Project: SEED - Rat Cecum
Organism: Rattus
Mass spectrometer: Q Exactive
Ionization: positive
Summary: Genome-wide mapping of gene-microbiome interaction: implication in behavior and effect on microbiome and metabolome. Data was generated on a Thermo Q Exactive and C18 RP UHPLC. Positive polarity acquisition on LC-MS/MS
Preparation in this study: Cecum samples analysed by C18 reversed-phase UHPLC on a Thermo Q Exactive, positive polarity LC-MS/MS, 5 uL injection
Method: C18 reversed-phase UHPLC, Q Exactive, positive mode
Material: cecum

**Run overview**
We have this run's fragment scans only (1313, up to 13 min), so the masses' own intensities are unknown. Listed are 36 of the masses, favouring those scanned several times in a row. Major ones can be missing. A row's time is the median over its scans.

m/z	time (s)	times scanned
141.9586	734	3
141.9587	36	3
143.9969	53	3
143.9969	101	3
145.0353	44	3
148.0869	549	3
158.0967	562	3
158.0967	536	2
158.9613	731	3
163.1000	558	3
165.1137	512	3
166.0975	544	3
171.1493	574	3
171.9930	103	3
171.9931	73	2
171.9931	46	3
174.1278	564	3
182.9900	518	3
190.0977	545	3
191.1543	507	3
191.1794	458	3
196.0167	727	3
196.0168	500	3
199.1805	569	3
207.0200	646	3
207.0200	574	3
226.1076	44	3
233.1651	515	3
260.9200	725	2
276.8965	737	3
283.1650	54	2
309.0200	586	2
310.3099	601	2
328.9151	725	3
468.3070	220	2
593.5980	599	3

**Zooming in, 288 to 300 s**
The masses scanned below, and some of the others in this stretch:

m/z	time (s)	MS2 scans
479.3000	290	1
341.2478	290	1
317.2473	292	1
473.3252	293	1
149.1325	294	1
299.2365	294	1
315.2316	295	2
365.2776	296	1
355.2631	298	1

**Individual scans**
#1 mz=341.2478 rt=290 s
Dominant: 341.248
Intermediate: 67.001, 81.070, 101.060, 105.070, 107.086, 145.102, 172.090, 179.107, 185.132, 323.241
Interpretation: The ion is C23H33O2+. Class: Steroids and steroid derivatives.
Structure candidates, most likely first:
- Nor-3k, 7a-COOH, CC(CC(=O)O)C1CCC2C3C(O)CC4CC(=O)CCC4(C)C3CCC12C as [M+H-2H2O]+ (0.27)
- CC(CCC(=O)O)C1CCC2C3CCC4CC(O)CCC4(C)C3CC3OC312 as [M+H-2H2O]+ (0.12)
- Medrogestone, CC(=O)C1(C)CCC2C3C=C(C)C4=CC(=O)CCC4(C)C3CCC21C as [M+H]+ (0.03)
- CC12CCC3C(C(=O)CC4CC(O)CCC43C)C1CCC2CCCC(=O)O as [M+H-2H2O]+ (0.03)
- not listed (0.55)
Peak formulas, by exact mass:
- m/z 81.070 C6H9+
- m/z 101.060 C5H9O2+
- m/z 105.070 C8H9+
- m/z 107.086 C8H11+
- m/z 145.102 C11H13+
- m/z 179.107 C11H15O2+
- m/z 185.132 C14H17+
- m/z 341.248 C23H33O2+ (precursor)

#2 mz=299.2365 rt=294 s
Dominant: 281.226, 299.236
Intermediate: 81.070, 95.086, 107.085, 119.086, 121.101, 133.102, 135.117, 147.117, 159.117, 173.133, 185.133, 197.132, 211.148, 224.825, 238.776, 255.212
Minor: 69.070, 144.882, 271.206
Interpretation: The ion is C21H31O+. Class: Steroids and steroid derivatives.
Peak formulas, by exact mass:
- m/z 69.070 C5H9+
- m/z 81.070 C6H9+
- m/z 95.086 C7H11+
- m/z 107.085 C8H11+
- m/z 119.086 C9H11+
- m/z 121.101 C9H13+
- m/z 133.102 C10H13+
- m/z 135.117 C10H15+
- m/z 147.117 C11H15+
- m/z 159.117 C12H15+
- m/z 173.133 C13H17+
- m/z 185.133 C14H17+
- m/z 197.132 C15H17+
- m/z 211.148 C16H19+ (loss of C5H12O)
- m/z 271.206 C19H27O+ (loss of C2H4)
- m/z 281.226 C21H29+ (loss of H2O)
- m/z 299.236 C21H31O+ (precursor)

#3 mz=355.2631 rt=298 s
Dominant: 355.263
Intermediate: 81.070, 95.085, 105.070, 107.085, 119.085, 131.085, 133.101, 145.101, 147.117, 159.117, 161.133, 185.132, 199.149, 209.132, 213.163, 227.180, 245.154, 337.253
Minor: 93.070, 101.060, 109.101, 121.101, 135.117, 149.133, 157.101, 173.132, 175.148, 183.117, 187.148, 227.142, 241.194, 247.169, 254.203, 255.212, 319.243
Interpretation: The ion is C24H35O2+. Class: Steroids and steroid derivatives.
Peak formulas, by exact mass:
- m/z 81.070 C6H9+
- m/z 93.070 C7H9+
- m/z 95.085 C7H11+
- m/z 101.060 C5H9O2+
- m/z 105.070 C8H9+
- m/z 107.085 C8H11+
- m/z 109.101 C8H13+
- m/z 119.085 C9H11+
- m/z 121.101 C9H13+
- m/z 131.085 C10H11+
- m/z 133.101 C10H13+
- m/z 135.117 C10H15+
- m/z 145.101 C11H13+
- m/z 147.117 C11H15+
- m/z 149.133 C11H17+
- m/z 157.101 C12H13+
- m/z 159.117 C12H15+
- m/z 161.133 C12H17+
- m/z 173.132 C13H17+
- m/z 175.148 C13H19+
- m/z 183.117 C14H15+
- m/z 185.132 C14H17+
- m/z 187.148 C14H19+
- m/z 199.149 C15H19+
- m/z 209.132 C16H17+
- m/z 213.163 C16H21+
- m/z 227.142 C16H19O+
- m/z 227.180 C17H23+
- m/z 245.154 C16H21O2+
- m/z 247.169 C16H23O2+
- m/z 254.203 C19H26+•
- m/z 255.212 C19H27+
- m/z 319.243 C24H31+ (loss of 2 H2O)
- m/z 337.253 C24H33O+ (loss of H2O)
- m/z 355.263 C24H35O2+ (precursor)

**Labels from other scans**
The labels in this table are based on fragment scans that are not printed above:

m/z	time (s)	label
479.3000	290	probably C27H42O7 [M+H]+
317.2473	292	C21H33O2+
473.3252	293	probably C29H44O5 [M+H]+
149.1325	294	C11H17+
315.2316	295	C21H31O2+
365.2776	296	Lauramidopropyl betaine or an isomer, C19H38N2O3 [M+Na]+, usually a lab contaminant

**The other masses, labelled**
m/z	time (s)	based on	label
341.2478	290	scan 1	C23H33O2+
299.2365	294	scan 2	C21H31O+
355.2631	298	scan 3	C24H35O2+